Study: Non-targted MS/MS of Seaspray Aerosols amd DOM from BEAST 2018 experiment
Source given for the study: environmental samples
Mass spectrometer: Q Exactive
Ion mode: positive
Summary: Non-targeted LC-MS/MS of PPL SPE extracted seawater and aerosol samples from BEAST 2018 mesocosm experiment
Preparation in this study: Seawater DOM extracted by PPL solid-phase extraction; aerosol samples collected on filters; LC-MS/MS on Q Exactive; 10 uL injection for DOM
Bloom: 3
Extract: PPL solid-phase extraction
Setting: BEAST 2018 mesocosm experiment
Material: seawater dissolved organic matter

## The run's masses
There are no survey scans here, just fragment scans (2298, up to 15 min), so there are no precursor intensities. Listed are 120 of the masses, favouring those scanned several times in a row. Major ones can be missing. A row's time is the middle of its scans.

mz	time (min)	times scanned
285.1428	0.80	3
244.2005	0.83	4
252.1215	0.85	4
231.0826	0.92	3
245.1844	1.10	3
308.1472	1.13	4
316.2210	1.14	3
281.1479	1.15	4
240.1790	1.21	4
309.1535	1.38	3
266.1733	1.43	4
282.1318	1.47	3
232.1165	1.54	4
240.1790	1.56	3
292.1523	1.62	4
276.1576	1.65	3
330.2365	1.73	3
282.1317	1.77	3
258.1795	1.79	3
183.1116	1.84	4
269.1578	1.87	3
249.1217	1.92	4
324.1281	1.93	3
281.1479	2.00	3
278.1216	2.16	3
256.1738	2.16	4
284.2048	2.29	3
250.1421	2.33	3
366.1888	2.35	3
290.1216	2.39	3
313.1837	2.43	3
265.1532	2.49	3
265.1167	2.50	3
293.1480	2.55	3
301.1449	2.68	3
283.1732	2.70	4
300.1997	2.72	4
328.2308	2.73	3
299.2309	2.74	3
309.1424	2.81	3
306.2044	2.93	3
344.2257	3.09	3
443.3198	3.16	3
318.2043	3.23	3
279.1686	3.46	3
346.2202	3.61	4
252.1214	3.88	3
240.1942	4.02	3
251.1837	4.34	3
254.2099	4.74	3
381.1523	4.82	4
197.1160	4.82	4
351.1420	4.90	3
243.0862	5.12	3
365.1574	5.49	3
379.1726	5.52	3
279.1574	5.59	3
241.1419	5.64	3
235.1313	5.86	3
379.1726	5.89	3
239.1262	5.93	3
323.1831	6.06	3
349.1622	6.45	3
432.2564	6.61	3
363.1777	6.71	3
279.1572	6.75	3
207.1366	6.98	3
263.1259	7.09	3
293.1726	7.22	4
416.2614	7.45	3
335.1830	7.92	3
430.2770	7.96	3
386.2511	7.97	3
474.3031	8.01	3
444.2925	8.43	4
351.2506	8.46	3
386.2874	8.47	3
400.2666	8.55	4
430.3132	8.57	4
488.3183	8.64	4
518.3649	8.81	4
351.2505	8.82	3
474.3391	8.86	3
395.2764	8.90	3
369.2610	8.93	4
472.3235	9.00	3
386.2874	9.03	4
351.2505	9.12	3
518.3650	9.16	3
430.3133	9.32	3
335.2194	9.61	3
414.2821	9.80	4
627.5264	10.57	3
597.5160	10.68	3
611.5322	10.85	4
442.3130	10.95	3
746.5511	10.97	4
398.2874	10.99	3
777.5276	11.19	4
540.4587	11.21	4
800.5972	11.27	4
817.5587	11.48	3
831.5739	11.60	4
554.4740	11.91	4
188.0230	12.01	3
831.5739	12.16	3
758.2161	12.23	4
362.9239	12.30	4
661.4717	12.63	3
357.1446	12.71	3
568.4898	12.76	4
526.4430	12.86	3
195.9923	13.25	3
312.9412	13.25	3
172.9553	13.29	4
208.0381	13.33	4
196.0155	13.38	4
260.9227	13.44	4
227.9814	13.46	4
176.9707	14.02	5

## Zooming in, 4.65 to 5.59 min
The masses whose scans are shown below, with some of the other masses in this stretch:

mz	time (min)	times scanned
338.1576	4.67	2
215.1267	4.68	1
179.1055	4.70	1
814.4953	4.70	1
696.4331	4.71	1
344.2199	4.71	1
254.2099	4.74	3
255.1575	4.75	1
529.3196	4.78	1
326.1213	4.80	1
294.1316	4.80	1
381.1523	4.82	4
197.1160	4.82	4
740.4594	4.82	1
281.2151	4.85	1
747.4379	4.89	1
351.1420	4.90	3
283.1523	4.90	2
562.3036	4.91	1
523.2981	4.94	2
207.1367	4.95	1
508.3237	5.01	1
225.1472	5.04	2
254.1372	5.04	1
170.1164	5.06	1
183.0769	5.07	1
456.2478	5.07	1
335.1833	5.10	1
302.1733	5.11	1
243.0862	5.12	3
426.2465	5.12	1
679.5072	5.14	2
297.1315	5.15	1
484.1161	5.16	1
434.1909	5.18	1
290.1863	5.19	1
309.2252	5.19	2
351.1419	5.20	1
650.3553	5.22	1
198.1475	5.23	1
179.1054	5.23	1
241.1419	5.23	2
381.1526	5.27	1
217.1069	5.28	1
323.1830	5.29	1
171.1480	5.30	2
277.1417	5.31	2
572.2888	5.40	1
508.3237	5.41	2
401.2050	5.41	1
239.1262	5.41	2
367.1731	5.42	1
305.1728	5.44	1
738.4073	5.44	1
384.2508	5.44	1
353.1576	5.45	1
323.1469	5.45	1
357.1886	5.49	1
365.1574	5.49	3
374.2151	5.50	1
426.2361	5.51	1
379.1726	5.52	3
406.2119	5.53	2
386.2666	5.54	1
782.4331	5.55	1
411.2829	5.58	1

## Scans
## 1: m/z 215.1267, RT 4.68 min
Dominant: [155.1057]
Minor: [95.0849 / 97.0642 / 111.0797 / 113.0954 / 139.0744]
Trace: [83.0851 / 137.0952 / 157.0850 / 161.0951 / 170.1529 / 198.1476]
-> [M+H]+ of C11H18O4; best candidate, uncertain: 8,10-dioxoundecanoic acid, CC(=O)CC(=O)CCCCCCC(=O)O. Likely class: Keto acids and derivatives.
Possible structures for C11H18O4 [M+H]+ (probability): 8,10-dioxoundecanoic acid, CC(=O)CC(=O)CCCCCCC(=O)O, p=59%; 6,8-dioxononyl acetate, CC(=O)CC(=O)CCCCCOC(C)=O, p=3%; other, p=38%
Peak assignments: 83.0851 C6H11+ (loss of C5H8O4); 95.0849 C7H11+ (loss of C4H8O4); 97.0642 C6H9O+ (loss of C5H10O3); 111.0797 C7H11O+ (loss of C4H8O3); 113.0954 C7H13O+ (loss of C4H6O3); 137.0952 C9H13O+ (loss of C2H6O3); 139.0744 C8H11O2+ (loss of C3H8O2); 155.1057 C9H15O2+ (loss of C2H4O2); 157.0850 C8H13O3+ (loss of C3H6O); 161.0951 C11H13O+ (loss of 3 H2O)

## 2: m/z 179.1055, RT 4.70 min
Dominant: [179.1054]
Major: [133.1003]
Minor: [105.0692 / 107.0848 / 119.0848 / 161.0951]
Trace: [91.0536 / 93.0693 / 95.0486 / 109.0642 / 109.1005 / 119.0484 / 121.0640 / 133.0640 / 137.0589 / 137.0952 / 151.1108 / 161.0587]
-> Appears at about the same time as scan 1, and together they fit one molecule, C11H18O4, as [M+H]+ there and [M+H-2H2O]+ here. That would make the ion C11H15O2+.
Peak assignments: 91.0536 C7H7+ (loss of C4H8O2); 93.0693 C7H9+ (loss of C4H6O2); 95.0486 C6H7O+ (loss of C5H8O); 105.0692 C8H9+ (loss of C3H6O2); 107.0848 C8H11+ (loss of C3H4O2); 109.0642 C7H9O+ (loss of C4H6O); 109.1005 C8H13+ (loss of C3H2O2); 119.0484 C8H7O+ (loss of C3H8O); 119.0848 C9H11+ (loss of C2H4O2); 121.0640 C8H9O+ (loss of C3H6O); 133.0640 C9H9O+ (loss of C2H6O); 133.1003 C10H13+ (loss of CH2O2); 137.0589 C8H9O2+ (loss of C3H6); 137.0952 C9H13O+ (loss of C2H2O); 151.1108 C10H15O+ (loss of CO); 161.0951 C11H13O+ (loss of H2O); 179.1054 C11H15O2+ (precursor)

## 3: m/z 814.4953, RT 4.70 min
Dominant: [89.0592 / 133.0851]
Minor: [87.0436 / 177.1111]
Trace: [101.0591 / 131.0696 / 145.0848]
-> Ion C35H76NO19+, likely [M+NH4]+ of C35H72O19; structure open.
Possible structures for C35H72O19 [M+NH4]+ (probability): OCCOCCOCCOCCOCCOCCOCCOCCOCCOCCOCCOCCOCCOCCOCCOCCOCC(O)CO (in silico), p=8%; OCCOCCOCCOCCOCC(COCCOCCOCCO)(COCCOCCOCCOCCO)COCCOCCOCCOCCO, p=5%; other, p=87%
Peak assignments: 87.0436 C4H7O2+; 89.0592 C4H9O2+; 101.0591 C5H9O2+; 131.0696 C6H11O3+; 133.0851 C6H13O3+; 145.0848 C7H13O3+; 177.1111 C8H17O4+

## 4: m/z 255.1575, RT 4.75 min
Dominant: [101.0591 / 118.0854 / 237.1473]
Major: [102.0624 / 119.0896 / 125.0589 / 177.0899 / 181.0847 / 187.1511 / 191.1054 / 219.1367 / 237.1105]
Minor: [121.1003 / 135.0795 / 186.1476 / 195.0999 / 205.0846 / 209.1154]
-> Ion C14H23O4+, likely [M+H]+ of C14H22O4; structure open.
Peak assignments: 101.0591 C5H9O2+ (loss of C9H14O2); 121.1003 C9H13+ (loss of C5H10O4); 125.0589 C7H9O2+ (loss of C7H14O2); 135.0795 C9H11O+ (loss of C5H12O3); 177.0899 C11H13O2+; 181.0847 C10H13O3+ (loss of C4H10O); 191.1054 C12H15O2+; 195.0999 C11H15O3+ (loss of C3H8O); 209.1154 C12H17O3+ (loss of C2H6O); 219.1367 C14H19O2+ (loss of 2 H2O); 237.1473 C14H21O3+ (loss of H2O)

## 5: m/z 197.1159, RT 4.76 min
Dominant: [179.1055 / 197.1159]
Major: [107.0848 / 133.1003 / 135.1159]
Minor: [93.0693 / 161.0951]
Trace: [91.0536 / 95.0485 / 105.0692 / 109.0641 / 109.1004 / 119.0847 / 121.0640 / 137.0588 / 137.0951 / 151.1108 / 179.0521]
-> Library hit: Loliolide; C11H16O3; [M+H]+; C12=CC(=O)OC1(C)CC(O)CC2(C)C. A positional isomer or stereoisomer could give the same spectrum. (Benzofurans).
Peak assignments: 91.0536 C7H7+ (loss of C4H10O3); 93.0693 C7H9+ (loss of C4H8O3); 95.0485 C6H7O+ (loss of C5H10O2); 105.0692 C8H9+ (loss of C3H8O3); 107.0848 C8H11+ (loss of C3H6O3); 109.0641 C7H9O+ (loss of C4H8O2); 109.1004 C8H13+ (loss of C3H4O3); 119.0847 C9H11+ (loss of C2H6O3); 121.0640 C8H9O+ (loss of C3H8O2); 133.1003 C10H13+ (loss of CH2O2 + H2O); 135.1159 C10H15+ (loss of CH2O3); 137.0588 C8H9O2+ (loss of C3H8O); 137.0951 C9H13O+ (loss of C2H4O2); 151.1108 C10H15O+ (loss of CH2O2); 161.0951 C11H13O+ (loss of 2 H2O); 179.1055 C11H15O2+ (loss of H2O); 197.1159 C11H17O3+ (precursor)

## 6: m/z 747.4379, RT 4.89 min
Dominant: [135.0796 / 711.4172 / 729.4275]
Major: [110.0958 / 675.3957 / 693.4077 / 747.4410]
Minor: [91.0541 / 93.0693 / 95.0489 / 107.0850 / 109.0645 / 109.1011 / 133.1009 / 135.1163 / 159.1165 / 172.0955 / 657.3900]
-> Ion C40H63N2O11+, likely [M+H]+ of C40H62N2O11; structure open.
Peak assignments: 91.0541 C7H7+; 93.0693 C7H9+; 95.0489 C6H7O+; 107.0850 C8H11+; 109.0645 C7H9O+; 109.1011 C8H13+; 110.0958 C7H12N+; 133.1009 C10H13+; 135.0796 C9H11O+; 135.1163 C10H15+; 159.1165 C12H15+; 172.0955 C8H14NO3+; 657.3900 C33H57N2O11+ (loss of C7H6); 675.3957 C40H55N2O7+; 693.4077 C40H57N2O8+ (loss of 3 H2O); 711.4172 C40H59N2O9+ (loss of 2 H2O); 729.4275 C40H61N2O10+ (loss of H2O); 747.4410 C40H63N2O11+ (precursor)

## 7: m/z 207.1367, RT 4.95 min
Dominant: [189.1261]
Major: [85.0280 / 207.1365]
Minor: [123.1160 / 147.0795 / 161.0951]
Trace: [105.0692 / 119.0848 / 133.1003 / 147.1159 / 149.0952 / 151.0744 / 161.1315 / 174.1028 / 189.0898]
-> The ion is C13H19O2+.
Peak assignments: 85.0280 C4H5O2+ (loss of C9H14); 105.0692 C8H9+ (loss of C5H10O2); 119.0848 C9H11+ (loss of C4H8O2); 123.1160 C9H15+ (loss of C4H4O2); 133.1003 C10H13+ (loss of C3H6O2); 147.0795 C10H11O+ (loss of C3H8O); 147.1159 C11H15+ (loss of C2H4O2); 149.0952 C10H13O+ (loss of C3H6O); 151.0744 C9H11O2+ (loss of C4H8); 161.0951 C11H13O+ (loss of C2H6O); 161.1315 C12H17+ (loss of CH2O2); 189.1261 C13H17O+ (loss of H2O); 207.1365 C13H19O2+ (precursor)

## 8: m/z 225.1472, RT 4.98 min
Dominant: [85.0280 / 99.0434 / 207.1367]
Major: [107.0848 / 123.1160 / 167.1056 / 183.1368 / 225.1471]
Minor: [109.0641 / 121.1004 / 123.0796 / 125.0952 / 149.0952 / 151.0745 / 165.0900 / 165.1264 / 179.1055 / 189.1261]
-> The ion is C13H21O3+.
Peak assignments: 85.0280 C4H5O2+ (loss of C9H16O); 99.0434 C5H7O2+ (loss of C8H14O); 107.0848 C8H11+ (loss of C5H10O3); 109.0641 C7H9O+ (loss of C6H12O2); 121.1004 C9H13+ (loss of C4H8O3); 123.0796 C8H11O+ (loss of C5H10O2); 123.1160 C9H15+ (loss of C4H6O3); 125.0952 C8H13O+ (loss of C5H8O2); 149.0952 C10H13O+ (loss of C3H8O2); 151.0745 C9H11O2+ (loss of C4H10O); 165.0900 C10H13O2+ (loss of C3H8O); 165.1264 C11H17O+ (loss of C2H4O2); 167.1056 C10H15O2+ (loss of C3H6O); 179.1055 C11H15O2+ (loss of C2H6O); 183.1368 C11H19O2+ (loss of C2H2O); 189.1261 C13H17O+ (loss of 2 H2O); 207.1367 C13H19O2+ (loss of H2O); 225.1471 C13H21O3+ (precursor)

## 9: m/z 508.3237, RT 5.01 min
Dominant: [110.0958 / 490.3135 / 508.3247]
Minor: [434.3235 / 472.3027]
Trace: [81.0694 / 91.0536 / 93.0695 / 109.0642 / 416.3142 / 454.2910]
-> The ion is C28H46NO7+.
Peak assignments: 81.0694 C6H9+; 91.0536 C7H7+; 93.0695 C7H9+; 109.0642 C7H9O+; 110.0958 C7H12N+; 416.3142 C26H42NO3+ (loss of C2H4O4); 434.3235 C26H44NO4+ (loss of C2H2O3); 454.2910 C28H40NO4+ (loss of 3 H2O); 472.3027 C28H42NO5+ (loss of 2 H2O); 490.3135 C28H44NO6+ (loss of H2O); 508.3247 C28H46NO7+ (precursor)

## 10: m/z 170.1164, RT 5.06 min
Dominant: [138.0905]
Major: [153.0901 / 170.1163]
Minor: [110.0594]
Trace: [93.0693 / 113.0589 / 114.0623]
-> Ion C9H16NO2+, likely [M+H]+ of C9H15NO2; structure open.
Peak assignments: 93.0693 C7H9+ (loss of C2H7NO2); 110.0594 C6H8NO+ (loss of C3H8O); 113.0589 C6H9O2+ (loss of C3H7N); 138.0905 C8H12NO+ (loss of CH4O); 153.0901 C9H13O2+ (loss of NH3); 170.1163 C9H16NO2+ (precursor)

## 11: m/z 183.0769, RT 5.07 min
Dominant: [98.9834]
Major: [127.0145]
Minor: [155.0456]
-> Triethyl phosphate, CCOP(=O)(OCC)OCC; C6H15O4P, [M+H]+. No standard was run. Likely class: Organic phosphoric acids and derivatives.
Possible structures for C6H15O4P [M+H]+ (probability): Triethyl phosphate, CCOP(=O)(OCC)OCC, p=98%; other, p=2%
Peak assignments: 98.9834 H4O4P+ (loss of C6H12); 127.0145 C2H8O4P+ (loss of C4H8); 155.0456 C4H12O4P+ (loss of C2H4)

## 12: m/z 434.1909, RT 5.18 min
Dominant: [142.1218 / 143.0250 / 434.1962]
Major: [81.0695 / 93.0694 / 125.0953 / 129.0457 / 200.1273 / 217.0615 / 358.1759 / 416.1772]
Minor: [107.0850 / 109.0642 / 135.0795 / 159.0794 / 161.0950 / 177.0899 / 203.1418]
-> Candidate ion formulas, none certain: C19H33NO8P+, score 0.85. If right, neutral C19H32NO8P, [M+H]+. If C19H33NO8P+: fragments: 358.1759 C17H29NO5P+, 217.0615 C9H14O4P+, 203.1418 C14H19O+, 200.1273 C10H18NO3+, 177.0899 C11H13O2+, 161.0950 C11H13O+, 159.0794 C11H11O+, 142.1218 C8H16NO+, 135.0795 C9H11O+, 125.0953 C8H13O+, 109.0642 C7H9O+, 107.0850 C8H11+, 93.0694 C7H9+, 81.0695 C6H9+.

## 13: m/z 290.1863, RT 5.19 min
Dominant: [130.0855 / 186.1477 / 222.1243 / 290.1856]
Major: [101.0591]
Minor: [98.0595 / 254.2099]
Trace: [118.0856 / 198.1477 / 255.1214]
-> Mass differences fit HCl to 254.2099, C5H8 to 222.1243. Fragments with one fitting formula: 130.0855 C6H12NO2+, 101.0591 C5H9O2+, 98.0595 C5H8NO+. Candidate ion formulas, none certain: C14H29NO3P+, score 0.28.

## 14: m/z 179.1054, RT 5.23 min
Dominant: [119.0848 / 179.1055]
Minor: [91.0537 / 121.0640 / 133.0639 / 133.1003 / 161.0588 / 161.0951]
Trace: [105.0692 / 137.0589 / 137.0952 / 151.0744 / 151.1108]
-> The ion is C11H15O2+.
Peak assignments: 91.0537 C7H7+ (loss of C4H8O2); 105.0692 C8H9+ (loss of C3H6O2); 119.0848 C9H11+ (loss of C2H4O2); 121.0640 C8H9O+ (loss of C3H6O); 133.0639 C9H9O+ (loss of C2H6O); 133.1003 C10H13+ (loss of CH2O2); 137.0589 C8H9O2+ (loss of C3H6); 137.0952 C9H13O+ (loss of C2H2O); 151.0744 C9H11O2+ (loss of C2H4); 151.1108 C10H15O+ (loss of CO); 161.0951 C11H13O+ (loss of H2O); 179.1055 C11H15O2+ (precursor)

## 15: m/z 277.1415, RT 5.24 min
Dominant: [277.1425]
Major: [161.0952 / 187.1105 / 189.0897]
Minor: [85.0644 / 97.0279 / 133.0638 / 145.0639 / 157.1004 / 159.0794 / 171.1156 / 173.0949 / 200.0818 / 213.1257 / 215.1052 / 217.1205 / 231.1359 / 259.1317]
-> The ion is C16H21O4+.
Peak assignments: 85.0644 C5H9O+ (loss of C11H12O3); 97.0279 C5H5O2+ (loss of C11H16O2); 133.0638 C9H9O+ (loss of C7H12O3); 145.0639 C10H9O+ (loss of C6H12O3); 157.1004 C12H13+ (loss of C4H8O4); 159.0794 C11H11O+ (loss of C5H10O3); 161.0952 C11H13O+ (loss of C5H8O3); 171.1156 C13H15+ (loss of C3H6O4); 173.0949 C12H13O+ (loss of C4H8O3); 187.1105 C13H15O+ (loss of C3H6O3); 189.0897 C12H13O2+ (loss of C4H8O2); 200.0818 C13H12O2+•; 213.1257 C15H17O+ (loss of CH2O2 + H2O); 215.1052 C14H15O2+ (loss of C2H6O2); 217.1205 C14H17O2+ (loss of C2H4O2); 231.1359 C15H19O2+ (loss of CH2O2); 259.1317 C16H19O3+ (loss of H2O); 277.1425 C16H21O4+ (precursor)

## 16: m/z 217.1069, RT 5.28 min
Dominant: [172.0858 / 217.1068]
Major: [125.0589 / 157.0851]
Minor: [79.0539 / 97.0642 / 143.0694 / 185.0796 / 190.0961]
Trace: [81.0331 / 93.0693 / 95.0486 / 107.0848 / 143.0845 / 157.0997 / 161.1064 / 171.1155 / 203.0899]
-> Best ion formula, uncertain: C11H13N4O+.
Peak assignments: 79.0539 C6H7+ (loss of C5H6N4O); 81.0331 C5H5O+ (loss of C6H8N4); 93.0693 C7H9+ (loss of C4H4N4O); 95.0486 C6H7O+ (loss of C5H6N4); 97.0642 C6H9O+ (loss of C5H4N4); 107.0848 C8H11+ (loss of C3H2N4O); 161.1064 C10H13N2+ (loss of CN2O); 172.0858 C10H10N3+ (loss of CH3NO); 190.0961 C10H12N3O+ (loss of HCN); 217.1068 C11H13N4O+ (precursor)

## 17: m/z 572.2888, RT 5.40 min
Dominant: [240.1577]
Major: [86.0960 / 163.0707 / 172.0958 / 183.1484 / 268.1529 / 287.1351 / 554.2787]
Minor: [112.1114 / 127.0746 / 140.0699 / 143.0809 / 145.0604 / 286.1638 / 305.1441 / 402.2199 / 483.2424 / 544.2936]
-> Mass differences fit H2O to 554.2787, CO to 544.2936. Fragments with one fitting formula: 172.0958 C8H14NO3+, 143.0809 C6H11N2O2+, 140.0699 C7H10NO2+, 127.0746 C7H11O2+, 112.1114 C7H14N+, 86.0960 C5H12N+. Often a marker: 86.0960 (leucine or isoleucine immonium); isomers are possible. Candidate ion formulas, none certain: C25H42N5O10+, score 0.35.

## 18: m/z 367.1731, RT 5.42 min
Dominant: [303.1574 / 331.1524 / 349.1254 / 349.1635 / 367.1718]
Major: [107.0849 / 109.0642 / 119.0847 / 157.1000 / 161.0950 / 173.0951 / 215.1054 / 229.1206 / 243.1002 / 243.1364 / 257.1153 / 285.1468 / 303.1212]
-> Ion C19H27O7+, likely [M+H]+ of C19H26O7; structure open.
Peak assignments: 107.0849 C8H11+; 109.0642 C7H9O+; 119.0847 C9H11+; 157.1000 C12H13+; 161.0950 C11H13O+; 173.0951 C12H13O+ (loss of C7H14O6); 215.1054 C14H15O2+ (loss of C5H12O5); 229.1206 C15H17O2+ (loss of C4H10O5); 243.1364 C16H19O2+ (loss of C3H8O5); 257.1153 C16H17O3+; 285.1468 C18H21O3+; 303.1212 C17H19O5+; 303.1574 C18H23O4+ (loss of CH2O2 + H2O); 331.1524 C19H23O5+ (loss of 2 H2O); 367.1718 C19H27O7+ (precursor)

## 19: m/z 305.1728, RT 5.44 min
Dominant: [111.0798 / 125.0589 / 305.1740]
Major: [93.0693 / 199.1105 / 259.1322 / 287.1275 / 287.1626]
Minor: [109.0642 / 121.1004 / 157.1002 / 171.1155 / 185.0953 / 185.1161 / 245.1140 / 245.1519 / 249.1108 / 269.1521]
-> The ion is C18H25O4+.
Peak assignments: 93.0693 C7H9+; 109.0642 C7H9O+ (loss of C11H16O3); 111.0798 C7H11O+ (loss of C11H14O3); 121.1004 C9H13+ (loss of C9H12O4); 125.0589 C7H9O2+ (loss of C11H16O2); 157.1002 C12H13+ (loss of C6H12O4); 171.1155 C13H15+ (loss of C5H10O4); 185.0953 C13H13O+ (loss of C5H12O3); 185.1161 C10H17O3+ (loss of C8H8O); 199.1105 C14H15O+ (loss of C4H10O3); 245.1519 C16H21O2+ (loss of C2H4O2); 249.1108 C14H17O4+ (loss of C4H8); 269.1521 C18H21O2+ (loss of 2 H2O); 287.1626 C18H23O3+ (loss of H2O); 305.1740 C18H25O4+ (precursor)

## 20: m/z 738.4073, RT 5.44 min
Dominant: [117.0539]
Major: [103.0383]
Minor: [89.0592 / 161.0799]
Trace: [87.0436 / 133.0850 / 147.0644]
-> [M+NH4]+ of C31H60O18; best candidate, uncertain: COC(=O)COCCOCCOCCOCCOCCOCCOCCOCCOCCOCCOCCOCCOCCOCC(=O)O. Likely class: Carboxylic acids and derivatives.
Possible structures for C31H60O18 [M+NH4]+ (probability): COC(=O)COCCOCCOCCOCCOCCOCCOCCOCCOCCOCCOCCOCCOCCOCC(=O)O, p=54%; other, p=46%
Peak assignments: 87.0436 C4H7O2+; 89.0592 C4H9O2+; 103.0383 C4H7O3+; 117.0539 C5H9O3+; 133.0850 C6H13O3+; 147.0644 C6H11O4+; 161.0799 C7H13O4+

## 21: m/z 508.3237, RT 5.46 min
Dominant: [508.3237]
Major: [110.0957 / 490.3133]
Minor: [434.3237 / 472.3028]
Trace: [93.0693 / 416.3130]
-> The ion is C28H46NO7+.
Peak assignments: 93.0693 C7H9+; 110.0957 C7H12N+; 416.3130 C26H42NO3+ (loss of C2H4O4); 434.3237 C26H44NO4+ (loss of C2H2O3); 472.3028 C28H42NO5+ (loss of 2 H2O); 490.3133 C28H44NO6+ (loss of H2O); 508.3237 C28H46NO7+ (precursor)

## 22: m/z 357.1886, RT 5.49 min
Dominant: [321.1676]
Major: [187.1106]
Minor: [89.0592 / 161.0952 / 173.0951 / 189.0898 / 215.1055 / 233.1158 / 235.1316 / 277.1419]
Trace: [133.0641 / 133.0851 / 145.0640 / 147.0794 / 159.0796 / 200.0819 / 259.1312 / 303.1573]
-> Best ion formula, uncertain: C18H29O7+. Another ion of the same compound would help confirm this.
Peak assignments: 89.0592 C4H9O2+; 133.0641 C9H9O+; 133.0851 C6H13O3+; 145.0640 C10H9O+; 147.0794 C10H11O+; 159.0796 C11H11O+; 161.0952 C11H13O+ (loss of C7H16O6); 173.0951 C12H13O+; 187.1106 C13H15O+; 189.0898 C12H13O2+; 235.1316 C14H19O3+ (loss of C4H10O4); 259.1312 C16H19O3+; 277.1419 C16H21O4+; 303.1573 C18H23O4+ (loss of 3 H2O); 321.1676 C18H25O5+ (loss of 2 H2O)

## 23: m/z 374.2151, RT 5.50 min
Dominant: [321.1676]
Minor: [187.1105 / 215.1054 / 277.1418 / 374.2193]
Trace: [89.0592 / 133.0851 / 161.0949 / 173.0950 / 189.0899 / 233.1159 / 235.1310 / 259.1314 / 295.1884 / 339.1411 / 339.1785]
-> Ion C18H32NO7+, likely [M+NH4]+ of C18H28O7; structure open.
Peak assignments: 89.0592 C4H9O2+; 133.0851 C6H13O3+; 161.0949 C11H13O+; 173.0950 C12H13O+; 187.1105 C13H15O+; 189.0899 C12H13O2+; 259.1314 C16H19O3+; 277.1418 C16H21O4+; 295.1884 C17H27O4+ (loss of CH5NO3); 321.1676 C18H25O5+ (loss of 2 H2O + NH3); 339.1785 C18H27O6+ (loss of H2O + NH3)

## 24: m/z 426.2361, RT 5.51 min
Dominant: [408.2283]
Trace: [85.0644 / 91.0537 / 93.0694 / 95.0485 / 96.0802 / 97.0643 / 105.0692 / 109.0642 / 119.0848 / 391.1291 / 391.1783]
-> Ion C24H32N3O4+, likely [M+H]+ of C24H31N3O4; structure open.

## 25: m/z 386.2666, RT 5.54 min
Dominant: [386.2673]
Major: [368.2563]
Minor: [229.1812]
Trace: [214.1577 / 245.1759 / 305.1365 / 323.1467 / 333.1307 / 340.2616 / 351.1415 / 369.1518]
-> Best ion formula, uncertain: C24H36NO3+.
Peak assignments: 214.1577 C15H20N+ (loss of C9H16O3); 229.1812 C16H23N+•; 245.1759 C16H23NO+•; 340.2616 C23H34NO+ (loss of CH2O2); 368.2563 C24H34NO2+ (loss of H2O); 386.2673 C24H36NO3+ (precursor)

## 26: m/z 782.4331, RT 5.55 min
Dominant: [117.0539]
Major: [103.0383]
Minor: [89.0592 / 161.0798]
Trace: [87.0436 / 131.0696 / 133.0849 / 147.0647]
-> [M+NH4]+ of C33H64O19; best candidate, uncertain: COC(=O)COCCOCCOCCOCCOCCOCCOCCOCCOCCOCCOCCOCCOCCOCCOCC(=O)O. Likely class: Carboxylic acids and derivatives.
Possible structures for C33H64O19 [M+NH4]+ (probability): COC(=O)COCCOCCOCCOCCOCCOCCOCCOCCOCCOCCOCCOCCOCCOCCOCC(=O)O, p=66%; other, p=34%
Peak assignments: 87.0436 C4H7O2+; 89.0592 C4H9O2+; 103.0383 C4H7O3+; 117.0539 C5H9O3+; 131.0696 C6H11O3+; 133.0849 C6H13O3+; 147.0647 C6H11O4+; 161.0798 C7H13O4+

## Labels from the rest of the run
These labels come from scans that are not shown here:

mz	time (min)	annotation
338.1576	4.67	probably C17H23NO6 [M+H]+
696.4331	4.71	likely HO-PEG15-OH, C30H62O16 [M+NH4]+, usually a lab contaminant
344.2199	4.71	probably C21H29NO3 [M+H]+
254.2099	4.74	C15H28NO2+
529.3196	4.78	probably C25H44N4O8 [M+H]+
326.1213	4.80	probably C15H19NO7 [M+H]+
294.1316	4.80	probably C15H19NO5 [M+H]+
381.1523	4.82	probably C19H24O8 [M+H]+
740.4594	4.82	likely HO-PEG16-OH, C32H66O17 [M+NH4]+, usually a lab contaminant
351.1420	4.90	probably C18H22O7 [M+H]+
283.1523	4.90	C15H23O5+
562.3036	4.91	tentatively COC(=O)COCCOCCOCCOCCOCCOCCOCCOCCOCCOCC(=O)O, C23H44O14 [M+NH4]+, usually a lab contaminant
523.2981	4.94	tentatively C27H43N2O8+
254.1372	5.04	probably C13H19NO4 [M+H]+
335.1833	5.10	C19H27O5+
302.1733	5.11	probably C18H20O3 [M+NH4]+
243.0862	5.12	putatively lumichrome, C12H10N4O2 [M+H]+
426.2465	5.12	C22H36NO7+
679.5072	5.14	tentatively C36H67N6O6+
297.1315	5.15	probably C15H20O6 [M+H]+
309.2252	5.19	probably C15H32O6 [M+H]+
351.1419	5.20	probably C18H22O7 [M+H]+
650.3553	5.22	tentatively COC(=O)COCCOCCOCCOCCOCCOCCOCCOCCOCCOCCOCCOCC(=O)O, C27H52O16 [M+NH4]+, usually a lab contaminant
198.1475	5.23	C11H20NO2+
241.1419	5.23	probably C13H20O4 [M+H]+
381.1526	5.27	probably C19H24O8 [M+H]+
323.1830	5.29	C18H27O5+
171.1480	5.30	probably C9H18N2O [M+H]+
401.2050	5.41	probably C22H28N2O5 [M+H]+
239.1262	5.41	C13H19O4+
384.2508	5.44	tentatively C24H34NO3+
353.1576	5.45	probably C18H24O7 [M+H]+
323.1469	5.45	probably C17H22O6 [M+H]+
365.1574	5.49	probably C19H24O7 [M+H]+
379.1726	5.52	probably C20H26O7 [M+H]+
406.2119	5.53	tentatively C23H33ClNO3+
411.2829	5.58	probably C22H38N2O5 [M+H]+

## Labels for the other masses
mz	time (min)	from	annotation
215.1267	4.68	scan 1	tentatively 8,10-dioxoundecanoic acid, C11H18O4 [M+H]+
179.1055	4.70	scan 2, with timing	probably [M+H-2H2O]+ of the molecule that gives 215.1267 (tentatively 8,10-dioxoundecanoic acid)
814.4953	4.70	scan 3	probably C35H72O19 [M+NH4]+, in a PEG-type series, so probably a contaminant
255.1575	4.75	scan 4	probably C14H22O4 [M+H]+
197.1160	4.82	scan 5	putatively Loliolide, C11H16O3 [M+H]+
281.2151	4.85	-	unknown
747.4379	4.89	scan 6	probably C40H62N2O11 [M+H]+
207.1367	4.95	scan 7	C13H19O2+
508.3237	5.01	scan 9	C28H46NO7+
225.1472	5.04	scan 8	C13H21O3+
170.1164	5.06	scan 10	probably C9H15NO2 [M+H]+
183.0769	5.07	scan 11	Triethyl phosphate, C6H15O4P [M+H]+, usually a lab contaminant
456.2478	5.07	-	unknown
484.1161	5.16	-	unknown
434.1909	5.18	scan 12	unknown
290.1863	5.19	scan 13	unknown
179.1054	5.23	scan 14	C11H15O2+
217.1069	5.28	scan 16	tentatively C11H13N4O+
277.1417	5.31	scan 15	C16H21O4+
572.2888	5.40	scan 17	unknown
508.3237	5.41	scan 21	C28H46NO7+
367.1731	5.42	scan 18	probably C19H26O7 [M+H]+
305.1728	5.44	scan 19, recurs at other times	C18H25O4+ (perhaps background, or a peak's tail)
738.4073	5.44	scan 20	tentatively COC(=O)COCCOCCOCCOCCOCCOCCOCCOCCOCCOCCOCCOCCOCCOCC(=O)O, C31H60O18 [M+NH4]+, usually a lab contaminant
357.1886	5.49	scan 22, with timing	probably [M+H]+ of the molecule that gives 374.2151 (C18H28O7)
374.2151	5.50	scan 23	probably C18H28O7 [M+NH4]+
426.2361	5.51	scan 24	probably C24H31N3O4 [M+H]+
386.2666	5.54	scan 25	tentatively C24H36NO3+
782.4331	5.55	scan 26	tentatively COC(=O)COCCOCCOCCOCCOCCOCCOCCOCCOCCOCCOCCOCCOCCOCCOCC(=O)O, C33H64O19 [M+NH4]+, usually a lab contaminant

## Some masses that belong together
- At 4.68 min, 2 masses probably come from one molecule, tentatively 8,10-dioxoundecanoic acid (C11H18O4): 215.1267 [M+H]+ and 179.1055 [M+H-2H2O]+.
- At 5.50 min, 2 masses probably come from one molecule, C18H28O7: 374.2151 [M+NH4]+ and 357.1886 [M+H]+.